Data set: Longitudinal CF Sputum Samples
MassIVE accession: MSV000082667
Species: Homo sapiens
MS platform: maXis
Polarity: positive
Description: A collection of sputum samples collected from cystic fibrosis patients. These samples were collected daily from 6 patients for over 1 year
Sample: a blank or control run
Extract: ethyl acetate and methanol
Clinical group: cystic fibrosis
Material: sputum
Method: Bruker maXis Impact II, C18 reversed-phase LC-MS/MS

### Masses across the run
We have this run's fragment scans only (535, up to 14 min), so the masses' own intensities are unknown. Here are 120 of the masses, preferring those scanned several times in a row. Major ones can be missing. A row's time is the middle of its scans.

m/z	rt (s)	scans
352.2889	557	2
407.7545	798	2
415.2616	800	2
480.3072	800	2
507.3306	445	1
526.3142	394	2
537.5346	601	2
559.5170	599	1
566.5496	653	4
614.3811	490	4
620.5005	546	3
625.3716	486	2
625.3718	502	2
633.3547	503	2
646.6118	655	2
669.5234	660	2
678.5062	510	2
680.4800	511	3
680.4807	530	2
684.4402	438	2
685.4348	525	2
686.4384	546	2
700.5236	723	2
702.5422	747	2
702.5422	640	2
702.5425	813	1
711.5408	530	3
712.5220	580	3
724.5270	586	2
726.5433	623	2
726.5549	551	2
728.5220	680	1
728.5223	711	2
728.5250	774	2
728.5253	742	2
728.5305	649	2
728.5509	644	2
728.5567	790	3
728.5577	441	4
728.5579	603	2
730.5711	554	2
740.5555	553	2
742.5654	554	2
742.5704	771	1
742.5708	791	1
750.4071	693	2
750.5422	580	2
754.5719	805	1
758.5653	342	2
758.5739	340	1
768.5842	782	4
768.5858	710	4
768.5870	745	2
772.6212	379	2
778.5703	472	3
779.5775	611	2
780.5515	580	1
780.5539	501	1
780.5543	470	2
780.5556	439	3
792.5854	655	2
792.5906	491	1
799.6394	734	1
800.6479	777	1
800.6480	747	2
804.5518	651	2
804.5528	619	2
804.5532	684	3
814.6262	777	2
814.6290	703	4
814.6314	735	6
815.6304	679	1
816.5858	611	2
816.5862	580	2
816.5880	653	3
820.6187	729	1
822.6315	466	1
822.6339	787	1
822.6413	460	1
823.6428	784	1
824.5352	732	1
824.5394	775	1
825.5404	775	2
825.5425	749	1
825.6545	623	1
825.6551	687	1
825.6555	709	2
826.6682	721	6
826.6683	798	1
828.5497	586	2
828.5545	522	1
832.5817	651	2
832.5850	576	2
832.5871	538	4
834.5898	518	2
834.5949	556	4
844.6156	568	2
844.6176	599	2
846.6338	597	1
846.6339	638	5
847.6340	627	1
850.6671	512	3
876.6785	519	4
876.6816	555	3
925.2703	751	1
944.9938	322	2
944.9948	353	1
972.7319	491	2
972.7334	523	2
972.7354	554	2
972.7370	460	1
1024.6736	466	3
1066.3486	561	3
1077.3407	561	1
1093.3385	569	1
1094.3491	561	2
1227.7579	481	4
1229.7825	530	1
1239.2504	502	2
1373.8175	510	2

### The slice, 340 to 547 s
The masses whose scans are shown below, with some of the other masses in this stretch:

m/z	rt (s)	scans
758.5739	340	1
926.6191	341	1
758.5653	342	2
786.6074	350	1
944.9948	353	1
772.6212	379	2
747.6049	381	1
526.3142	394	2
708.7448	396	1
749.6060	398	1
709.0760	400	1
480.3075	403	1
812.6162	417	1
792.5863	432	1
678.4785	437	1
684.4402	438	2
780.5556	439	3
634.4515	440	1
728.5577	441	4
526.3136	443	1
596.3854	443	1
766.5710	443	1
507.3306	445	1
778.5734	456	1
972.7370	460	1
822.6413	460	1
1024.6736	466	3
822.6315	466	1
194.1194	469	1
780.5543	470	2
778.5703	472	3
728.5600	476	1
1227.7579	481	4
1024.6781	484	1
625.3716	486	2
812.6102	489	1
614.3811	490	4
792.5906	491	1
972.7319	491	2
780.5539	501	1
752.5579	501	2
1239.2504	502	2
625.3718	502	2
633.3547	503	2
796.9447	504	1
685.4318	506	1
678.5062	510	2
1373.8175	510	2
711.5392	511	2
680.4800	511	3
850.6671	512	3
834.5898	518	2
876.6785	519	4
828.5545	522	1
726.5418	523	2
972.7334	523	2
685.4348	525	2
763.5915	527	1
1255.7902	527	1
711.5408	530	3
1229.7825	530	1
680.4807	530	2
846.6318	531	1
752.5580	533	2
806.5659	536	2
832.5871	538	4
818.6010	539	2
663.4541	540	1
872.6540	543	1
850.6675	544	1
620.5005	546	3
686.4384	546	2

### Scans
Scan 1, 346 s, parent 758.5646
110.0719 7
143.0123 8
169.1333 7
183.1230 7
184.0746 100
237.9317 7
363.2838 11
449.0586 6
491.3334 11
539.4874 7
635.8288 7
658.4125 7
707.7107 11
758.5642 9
PC 34:2, C42H80NO8P, [M+H]+; phosphatidylcholine by its class-specific fragments.

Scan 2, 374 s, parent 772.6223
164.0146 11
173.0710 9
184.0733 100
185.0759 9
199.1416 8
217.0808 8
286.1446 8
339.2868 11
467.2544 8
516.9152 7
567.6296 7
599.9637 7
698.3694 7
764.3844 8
Fragments: 339.2868 C21H39O3+, 286.1446 C17H20NO3+. Lipid: PC O-36:2 (C44H86NO7P, [M+H]+).

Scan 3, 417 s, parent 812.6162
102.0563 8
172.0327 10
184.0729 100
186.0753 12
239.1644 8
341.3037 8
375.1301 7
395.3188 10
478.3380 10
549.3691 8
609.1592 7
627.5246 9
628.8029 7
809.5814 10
Fragment formulas: 341.3037 C21H41O3+, 239.1644 C14H23O3+. Fragments are those of a phosphatidylcholine. Mass fits PC 38:3, C46H86NO8P, as [M+H]+.

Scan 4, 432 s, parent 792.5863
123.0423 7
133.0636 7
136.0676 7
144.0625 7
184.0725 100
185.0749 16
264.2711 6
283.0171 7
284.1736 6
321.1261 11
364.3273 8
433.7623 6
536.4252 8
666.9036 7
Fragment formulas: 133.0636 C9H9O+, 123.0423 C7H7O2+. Probably PC O-38:6, C46H82NO7P, as [M+H]+.

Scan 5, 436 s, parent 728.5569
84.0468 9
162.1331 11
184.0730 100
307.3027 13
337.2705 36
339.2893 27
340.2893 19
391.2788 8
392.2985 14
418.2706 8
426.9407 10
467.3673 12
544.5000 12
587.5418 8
Peaks explained: 467.3673 C28H52O3P+, 339.2893 C21H39O3+, 337.2705 C21H37O3+. Tentative composition C41H79NO7P+. Class: Glycerophospholipids.

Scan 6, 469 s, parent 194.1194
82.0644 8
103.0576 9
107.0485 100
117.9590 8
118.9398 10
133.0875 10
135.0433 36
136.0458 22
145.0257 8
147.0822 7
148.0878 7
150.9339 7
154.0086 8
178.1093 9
No confident formula. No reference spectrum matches.

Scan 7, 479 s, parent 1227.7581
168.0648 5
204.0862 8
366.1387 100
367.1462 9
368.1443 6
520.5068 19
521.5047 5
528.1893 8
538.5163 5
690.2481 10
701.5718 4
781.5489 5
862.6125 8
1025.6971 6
Assigned ions: 366.1387 C14H24NO10+, 204.0862 C8H14NO5+. Likely formula C60H110N2O23 ([M+H]+, ion C60H111N2O23+). Class: Sphingolipids.
Candidates for C60H110N2O23 [M+H]+, with the chance of each:
  Gb4Cer d18:1/16:0, CCCCCCCCCCCCCC=CC(O)C(COC1OC(CO)C(OC2OC(CO)C(OC3OC(CO)C(O)C(OC4OC(CO)C(O)C(O)C4NC(C)=O)C3O)C(O)C2O)C(O)C1O)NC(=O)CCCCCCCCCCCCCCC 0.10
  GA1 d18:1/16:0, CCCCCCCCCCCCCC=CC(O)C(COC1OC(CO)C(OC2OC(CO)C(OC3OC(CO)C(O)C(OC4OC(CO)C(O)C(O)C4O)C3NC(C)=O)C(O)C2O)C(O)C1O)NC(=O)CCCCCCCCCCCCCCC 0.10
  GA1 d18:0/28:5, CCCCCCC=CCCCCCCCC(=O)NC(COC1OC(CO)C(OC2OC(CO)C(OC3OC(CO)C(O)C(OC4OC(CO)C(O)C(O)C4O)C3NC(C)=O)C(O)C2O)C(O)C1O)C(O)CCCCCCCCCCCCCCC 0.06
  GA1 d20:0/14:1, CCCCC=CCCCCCCCC(=O)NC(COC1OC(CO)C(OC2OC(CO)C(OC3OC(CO)C(O)C(OC4OC(CO)C(O)C(O)C4O)C3NC(C)=O)C(O)C2O)C(O)C1O)C(O)CCCCCCCCCCCCCCCCC 0.06
  GA1 d18:0/32:6, CCCCCCCCCC=CCCCCC(=O)NC(COC1OC(CO)C(OC2OC(CO)C(OC3OC(CO)C(O)C(OC4OC(CO)C(O)C(O)C4O)C3NC(C)=O)C(O)C2O)C(O)C1O)C(O)CCCCCCCCCCCCCCC 0.05
  none of these 0.63

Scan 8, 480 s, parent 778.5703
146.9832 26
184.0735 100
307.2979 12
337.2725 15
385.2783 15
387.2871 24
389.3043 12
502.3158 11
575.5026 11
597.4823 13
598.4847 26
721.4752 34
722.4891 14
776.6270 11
Assigned product ions: 598.4847 C38H64NO4+, 387.2871 C25H39O3+, 337.2725 C21H37O3+, 307.2979 C21H39O+. Tentative composition C45H81NO7P+.

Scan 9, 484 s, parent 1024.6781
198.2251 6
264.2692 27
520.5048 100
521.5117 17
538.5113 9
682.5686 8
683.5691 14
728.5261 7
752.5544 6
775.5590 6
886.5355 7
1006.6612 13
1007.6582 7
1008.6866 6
Neutral losses: H2O to 1006.6612. Likely formula C52H97NO18 ([M+H]+, ion C52H98NO18+). Much of the strong signal is not assigned to this ion.

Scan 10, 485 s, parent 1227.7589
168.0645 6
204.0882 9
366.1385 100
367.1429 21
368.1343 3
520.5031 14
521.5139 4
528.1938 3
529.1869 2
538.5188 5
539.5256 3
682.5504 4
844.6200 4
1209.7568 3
Assigned product ions: 366.1385 C14H24NO10+, 168.0645 C8H10NO3+. Tentatively CCCCCCCCCCCCCC=CC(O)C(COC1OC(CO)C(OC2OC(CO)C(OC3OC(CO)C(O)C(O)C3NC(C)=O)C(OC3OC(CO)C(O)C(O)C3O)C2O)C(O)C1O)NC(=O)CCCCCCCCCCCCCCC or a related isomer (C60H110N2O23, [M+H]+).

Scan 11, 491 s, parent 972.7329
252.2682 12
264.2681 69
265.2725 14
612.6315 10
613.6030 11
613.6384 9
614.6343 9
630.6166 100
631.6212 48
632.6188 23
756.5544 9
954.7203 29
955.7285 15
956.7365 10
Likely formula C54H101NO13 ([M+H]+, ion C54H102NO13+). Class: Sphingolipids.

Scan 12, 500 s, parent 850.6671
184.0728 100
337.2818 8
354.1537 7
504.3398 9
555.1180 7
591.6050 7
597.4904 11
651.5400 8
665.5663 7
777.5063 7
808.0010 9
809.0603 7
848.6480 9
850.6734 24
Assigned product ions: 597.4904 C39H65O4+, 591.6050 C40H79O2+, 504.3398 C26H51NO6P+. ether phosphatidylcholine; PC O-42:5; C50H92NO7P; [M+H]+. Only the total of carbons and double bonds is known.

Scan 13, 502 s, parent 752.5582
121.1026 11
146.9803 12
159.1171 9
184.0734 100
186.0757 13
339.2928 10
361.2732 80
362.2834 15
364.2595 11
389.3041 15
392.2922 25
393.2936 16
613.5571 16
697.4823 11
Assigned product ions: 613.5571 C41H73O3+, 361.2732 C23H37O3+. Composition C43H79NO7P+; not identified further. Class: Glycerophospholipids.

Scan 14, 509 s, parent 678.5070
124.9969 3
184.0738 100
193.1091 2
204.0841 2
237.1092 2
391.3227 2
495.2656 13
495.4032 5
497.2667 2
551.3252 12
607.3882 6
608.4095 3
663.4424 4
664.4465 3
[M+H]+ of PC 28:0, C36H72NO8P (rule-based lipid annotation).

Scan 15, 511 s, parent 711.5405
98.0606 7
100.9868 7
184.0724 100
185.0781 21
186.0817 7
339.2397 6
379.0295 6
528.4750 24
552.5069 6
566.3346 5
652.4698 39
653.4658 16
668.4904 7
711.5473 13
Neutral losses: C3H9N to 652.4698. Assigned product ions: 652.4698 C37H67NO6P+, 528.4750 C35H62NO2+. A weak lead: SM 35:4;O2, C40H75N2O6P, [M+H]+.

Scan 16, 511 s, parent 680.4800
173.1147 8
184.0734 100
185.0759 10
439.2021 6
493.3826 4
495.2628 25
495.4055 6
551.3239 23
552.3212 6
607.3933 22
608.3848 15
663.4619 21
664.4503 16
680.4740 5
Fragment formulas: 664.4503 C41H63NO4P+, 608.3848 C37H55NO4P+, 607.3933 C38H56O4P+, 552.3212 C33H47NO4P+, 551.3239 C34H48O4P+, 495.2628 C30H40O4P+. Composition C42H67NO4P+; not identified further.

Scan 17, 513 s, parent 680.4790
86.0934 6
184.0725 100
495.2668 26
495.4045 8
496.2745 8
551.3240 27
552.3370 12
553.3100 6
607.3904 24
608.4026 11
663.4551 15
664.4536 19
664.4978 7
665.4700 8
Fragment formulas: 607.3904 C38H56O4P+, 551.3240 C34H48O4P+, 495.2668 C30H40O4P+. Composition C42H67NO4P+; not identified further.

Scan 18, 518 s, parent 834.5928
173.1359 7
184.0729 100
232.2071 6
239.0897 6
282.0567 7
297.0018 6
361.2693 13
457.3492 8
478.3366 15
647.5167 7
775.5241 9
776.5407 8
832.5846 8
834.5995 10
Likely formula C48H84NO8P ([M+H]+, ion C48H85NO8P+). Class: Glycerophospholipids. A better scan would help confirm this.

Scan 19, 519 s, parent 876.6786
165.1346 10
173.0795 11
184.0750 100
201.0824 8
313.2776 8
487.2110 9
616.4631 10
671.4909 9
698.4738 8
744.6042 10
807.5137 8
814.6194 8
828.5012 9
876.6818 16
Peaks explained: 744.6042 C46H83NO4P+, 616.4631 C34H67NO6P+, 173.0795 C8H13O4+. Level 3: PC O-44:6 | C52H94NO7P | [M+H]+.

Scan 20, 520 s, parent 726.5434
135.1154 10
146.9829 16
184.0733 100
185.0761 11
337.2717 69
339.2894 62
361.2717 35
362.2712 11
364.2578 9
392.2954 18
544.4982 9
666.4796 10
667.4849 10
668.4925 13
Fragment formulas: 339.2894 C21H39O3+, 337.2717 C21H37O3+. Tentative composition C41H77NO7P+. Class: Glycerophospholipids.

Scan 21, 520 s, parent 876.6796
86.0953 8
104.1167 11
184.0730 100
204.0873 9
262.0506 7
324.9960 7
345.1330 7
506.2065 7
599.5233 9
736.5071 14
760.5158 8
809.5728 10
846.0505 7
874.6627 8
Lipid: PC O-44:6 (C52H94NO7P, [M+H]+).

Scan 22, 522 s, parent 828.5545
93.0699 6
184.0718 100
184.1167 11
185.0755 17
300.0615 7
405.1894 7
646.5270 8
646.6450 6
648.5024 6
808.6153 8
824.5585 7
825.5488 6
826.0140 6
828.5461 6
Assigned ions: 300.0615 C12H15NO6P+, 93.0699 C7H9+. Lipid: PC 40:9 (C48H78NO8P, [M+H]+).

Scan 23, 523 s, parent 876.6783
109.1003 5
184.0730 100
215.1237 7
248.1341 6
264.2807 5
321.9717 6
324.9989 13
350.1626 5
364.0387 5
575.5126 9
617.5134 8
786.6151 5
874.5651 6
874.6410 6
Lipid: PC O-44:6 (C52H94NO7P, [M+H]+).

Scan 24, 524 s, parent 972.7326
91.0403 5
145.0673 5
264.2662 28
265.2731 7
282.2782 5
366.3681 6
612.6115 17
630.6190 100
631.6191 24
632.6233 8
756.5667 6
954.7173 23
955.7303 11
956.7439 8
Likely formula C54H101NO13 ([M+H]+, ion C54H102NO13+).

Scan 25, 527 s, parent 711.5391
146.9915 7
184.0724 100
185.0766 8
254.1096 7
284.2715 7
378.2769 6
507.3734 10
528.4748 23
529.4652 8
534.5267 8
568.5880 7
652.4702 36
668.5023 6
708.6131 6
A weak lead: SM 35:4;O2, C40H75N2O6P, [M+H]+. A better scan would help confirm this.

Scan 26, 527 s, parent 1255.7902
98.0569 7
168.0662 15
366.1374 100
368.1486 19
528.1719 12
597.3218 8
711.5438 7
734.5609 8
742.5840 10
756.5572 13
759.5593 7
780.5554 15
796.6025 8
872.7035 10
Assigned product ions: 780.5554 C44H78NO10+, 756.5572 C42H78NO10+, 742.5840 C42H80NO9+, 368.1486 C21H22NO5+, 366.1374 C14H24NO10+, 168.0662 C8H10NO3+. Likely formula C62H114N2O23 ([M+H]+, ion C62H115N2O23+).
Candidates for C62H114N2O23 [M+H]+, with the chance of each:
  GA1 d18:1/18:0, CCCCCCCCCCCCCC=CC(O)C(COC1OC(CO)C(OC2OC(CO)C(OC3OC(CO)C(O)C(OC4OC(CO)C(O)C(O)C4O)C3NC(C)=O)C(O)C2O)C(O)C1O)NC(=O)CCCCCCCCCCCCCCCCC 0.20
  GA1 d20:0/16:1, CCCCCCCCCC=CCCCCC(=O)NC(COC1OC(CO)C(OC2OC(CO)C(OC3OC(CO)C(O)C(OC4OC(CO)C(O)C(O)C4O)C3NC(C)=O)C(O)C2O)C(O)C1O)C(O)CCCCCCCCCCCCCCCCC 0.04
  CCCCCCCCCCCCCC=CC(O)C(COC1OC(CO)C(OC2OC(CO)C(OC3OC(CO)C(OC4OC(CO)C(O)C(O)C4O)C(O)C3NC(C)=O)C(O)C2O)C(O)C1O)NC(=O)CCCCCCCCCCCCCCCCC 0.04
  GA1 d18:0/30:6, CCCCCCCCC=CCCCCCCCC(=O)NC(COC1OC(CO)C(OC2OC(CO)C(OC3OC(CO)C(O)C(OC4OC(CO)C(O)C(O)C4O)C3NC(C)=O)C(O)C2O)C(O)C1O)C(O)CCCCCCCCCCCCCCC 0.03
  none of these 0.69

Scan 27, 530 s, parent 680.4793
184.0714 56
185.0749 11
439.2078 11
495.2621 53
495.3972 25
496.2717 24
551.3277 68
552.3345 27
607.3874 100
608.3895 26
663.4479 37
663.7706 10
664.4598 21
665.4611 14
Fragments: 663.4479 C42H64O4P+, 607.3874 C38H56O4P+, 551.3277 C34H48O4P+, 495.2621 C30H40O4P+. Composition C42H67NO4P+; not identified further.

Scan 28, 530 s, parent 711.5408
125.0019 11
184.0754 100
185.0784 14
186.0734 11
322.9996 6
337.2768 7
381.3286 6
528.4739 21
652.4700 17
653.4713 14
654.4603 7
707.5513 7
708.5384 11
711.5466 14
Neutral losses: C3H9N to 652.4700. Fragment formulas: 652.4700 C37H67NO6P+, 528.4739 C35H62NO2+. Probably SM 35:4;O2, C40H75N2O6P, as [M+H]+.

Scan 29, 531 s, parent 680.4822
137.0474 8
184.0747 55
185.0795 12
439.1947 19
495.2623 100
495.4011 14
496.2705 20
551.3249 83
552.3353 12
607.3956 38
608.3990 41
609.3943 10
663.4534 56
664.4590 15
Assigned product ions: 663.4534 C42H64O4P+, 551.3249 C34H48O4P+, 495.4011 C37H51+, 495.2623 C30H40O4P+. Composition C42H67NO4P+; not identified further.

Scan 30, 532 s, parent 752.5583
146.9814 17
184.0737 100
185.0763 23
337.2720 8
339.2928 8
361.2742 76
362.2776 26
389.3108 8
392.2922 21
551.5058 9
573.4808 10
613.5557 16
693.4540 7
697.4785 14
Fragments: 613.5557 C41H73O3+, 361.2742 C23H37O3+, 337.2720 C21H37O3+. Composition C43H79NO7P+; not identified further.

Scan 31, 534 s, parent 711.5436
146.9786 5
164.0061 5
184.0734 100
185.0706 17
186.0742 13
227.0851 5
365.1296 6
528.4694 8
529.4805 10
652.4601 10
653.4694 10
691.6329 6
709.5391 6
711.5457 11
Assigned product ions: 653.4694 C36H66N2O6P+, 227.0851 C18H11+. A weak lead: SM 35:4;O2, C40H75N2O6P, [M+H]+.

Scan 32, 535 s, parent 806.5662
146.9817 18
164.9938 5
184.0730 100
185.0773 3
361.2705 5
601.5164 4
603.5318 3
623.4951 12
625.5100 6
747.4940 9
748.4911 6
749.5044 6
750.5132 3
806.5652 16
Fragments: 749.5044 C43H74O8P+, 747.4940 C43H72O8P+. Likely formula C46H80NO8P ([M+H]+, ion C46H81NO8P+).

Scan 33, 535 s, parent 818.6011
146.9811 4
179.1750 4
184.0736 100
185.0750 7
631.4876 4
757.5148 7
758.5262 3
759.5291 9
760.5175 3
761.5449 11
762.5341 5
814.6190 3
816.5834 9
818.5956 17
Peaks explained: 761.5449 C45H78O7P+, 759.5291 C45H76O7P+. Probably PC O-40:7, C48H84NO7P, as [M+H]+.

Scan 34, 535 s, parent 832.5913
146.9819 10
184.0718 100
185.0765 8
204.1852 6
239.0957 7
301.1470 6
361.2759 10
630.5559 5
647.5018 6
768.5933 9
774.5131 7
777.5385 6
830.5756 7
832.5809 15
Likely formula C48H82NO8P ([M+H]+, ion C48H83NO8P+). Class: Glycerophospholipids. A better scan would help confirm this.

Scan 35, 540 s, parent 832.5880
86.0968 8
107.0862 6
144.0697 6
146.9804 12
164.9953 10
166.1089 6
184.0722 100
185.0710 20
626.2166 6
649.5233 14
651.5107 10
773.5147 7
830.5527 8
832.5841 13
Fragment formulas: 773.5147 C45H74O8P+, 164.9953 C4H6O5P+, 107.0862 C8H11+, 86.0968 C5H12N+. A weak lead: PC 40:7, C48H82NO8P, [M+H]+.

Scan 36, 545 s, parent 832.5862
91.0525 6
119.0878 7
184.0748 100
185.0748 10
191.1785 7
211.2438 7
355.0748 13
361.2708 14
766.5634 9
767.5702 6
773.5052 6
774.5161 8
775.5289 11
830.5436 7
Assigned product ions: 775.5289 C45H76O8P+, 773.5052 C45H74O8P+, 361.2708 C23H37O3+, 191.1785 C14H23+, 91.0525 C7H7+. Probably PC 40:7, C48H82NO8P, as [M+H]+.

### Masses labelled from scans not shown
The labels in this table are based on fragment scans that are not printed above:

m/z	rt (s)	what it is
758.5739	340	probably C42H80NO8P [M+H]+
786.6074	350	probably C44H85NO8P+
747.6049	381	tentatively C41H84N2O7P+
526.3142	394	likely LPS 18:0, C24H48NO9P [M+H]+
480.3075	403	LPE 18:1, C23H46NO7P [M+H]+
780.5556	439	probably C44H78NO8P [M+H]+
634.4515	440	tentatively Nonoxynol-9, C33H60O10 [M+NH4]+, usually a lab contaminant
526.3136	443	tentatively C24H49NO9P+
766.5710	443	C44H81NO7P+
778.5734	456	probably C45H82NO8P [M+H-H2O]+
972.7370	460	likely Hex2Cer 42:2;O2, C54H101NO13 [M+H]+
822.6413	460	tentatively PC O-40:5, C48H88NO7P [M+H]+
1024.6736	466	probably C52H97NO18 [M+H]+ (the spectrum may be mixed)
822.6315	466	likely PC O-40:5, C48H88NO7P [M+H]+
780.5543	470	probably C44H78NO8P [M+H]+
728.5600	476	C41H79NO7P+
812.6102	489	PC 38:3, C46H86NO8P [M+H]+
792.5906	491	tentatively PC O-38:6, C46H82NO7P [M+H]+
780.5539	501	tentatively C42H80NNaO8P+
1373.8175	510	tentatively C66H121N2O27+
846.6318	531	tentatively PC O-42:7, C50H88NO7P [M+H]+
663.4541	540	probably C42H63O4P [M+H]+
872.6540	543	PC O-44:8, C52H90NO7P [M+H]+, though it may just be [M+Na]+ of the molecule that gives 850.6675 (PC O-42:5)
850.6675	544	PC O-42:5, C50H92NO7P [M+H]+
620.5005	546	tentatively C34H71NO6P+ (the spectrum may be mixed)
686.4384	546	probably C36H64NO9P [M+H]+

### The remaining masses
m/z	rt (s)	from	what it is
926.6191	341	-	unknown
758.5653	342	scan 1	PC 34:2, C42H80NO8P [M+H]+
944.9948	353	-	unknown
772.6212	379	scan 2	PC O-36:2, C44H86NO7P [M+H]+
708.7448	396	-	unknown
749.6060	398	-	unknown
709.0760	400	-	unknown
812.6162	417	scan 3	PC 38:3, C46H86NO8P [M+H]+
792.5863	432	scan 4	likely PC O-38:6, C46H82NO7P [M+H]+
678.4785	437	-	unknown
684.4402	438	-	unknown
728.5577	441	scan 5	tentatively C41H79NO7P+
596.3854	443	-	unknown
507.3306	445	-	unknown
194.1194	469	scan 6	unknown
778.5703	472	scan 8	tentatively C45H81NO7P+
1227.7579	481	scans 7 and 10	tentatively CCCCCCCCCCCCCC=CC(O)C(COC1OC(CO)C(OC2OC(CO)C(OC3OC(CO)C(O)C(O)C3NC(C)=O)C(OC3OC(CO)C(O)C(O)C3O)C2O)C(O)C1O)NC(=O)CCCCCCCCCCCCCCC or an isomer, C60H110N2O23 [M+H]+
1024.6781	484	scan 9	probably C52H97NO18 [M+H]+ (the spectrum may be mixed)
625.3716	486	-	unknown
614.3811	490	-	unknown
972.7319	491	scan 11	probably C54H101NO13 [M+H]+
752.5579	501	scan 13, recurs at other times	C43H79NO7P+ (perhaps background, or a peak's tail)
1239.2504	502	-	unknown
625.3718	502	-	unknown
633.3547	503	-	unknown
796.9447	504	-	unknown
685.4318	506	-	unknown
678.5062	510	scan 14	PC 28:0, C36H72NO8P [M+H]+
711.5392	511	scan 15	tentatively SM 35:4;O2, C40H75N2O6P [M+H]+
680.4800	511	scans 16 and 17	C42H67NO4P+
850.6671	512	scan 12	PC O-42:5, C50H92NO7P [M+H]+
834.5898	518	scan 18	probably C48H84NO8P [M+H]+
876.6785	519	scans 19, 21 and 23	PC O-44:6, C52H94NO7P [M+H]+
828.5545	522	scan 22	PC 40:9, C48H78NO8P [M+H]+
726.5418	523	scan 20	tentatively C41H77NO7P+
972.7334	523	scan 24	probably C54H101NO13 [M+H]+
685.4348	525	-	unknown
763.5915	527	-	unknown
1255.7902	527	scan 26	probably C62H114N2O23 [M+H]+
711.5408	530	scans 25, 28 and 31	likely SM 35:4;O2, C40H75N2O6P [M+H]+
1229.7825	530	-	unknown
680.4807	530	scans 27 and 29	C42H67NO4P+
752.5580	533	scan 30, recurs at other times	C43H79NO7P+ (perhaps background, or a peak's tail)
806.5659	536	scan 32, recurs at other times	probably C46H80NO8P [M+H]+ (perhaps background, or a peak's tail)
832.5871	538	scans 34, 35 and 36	likely PC 40:7, C48H82NO8P [M+H]+
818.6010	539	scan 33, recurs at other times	likely PC O-40:7, C48H84NO7P [M+H]+ (perhaps background, or a peak's tail)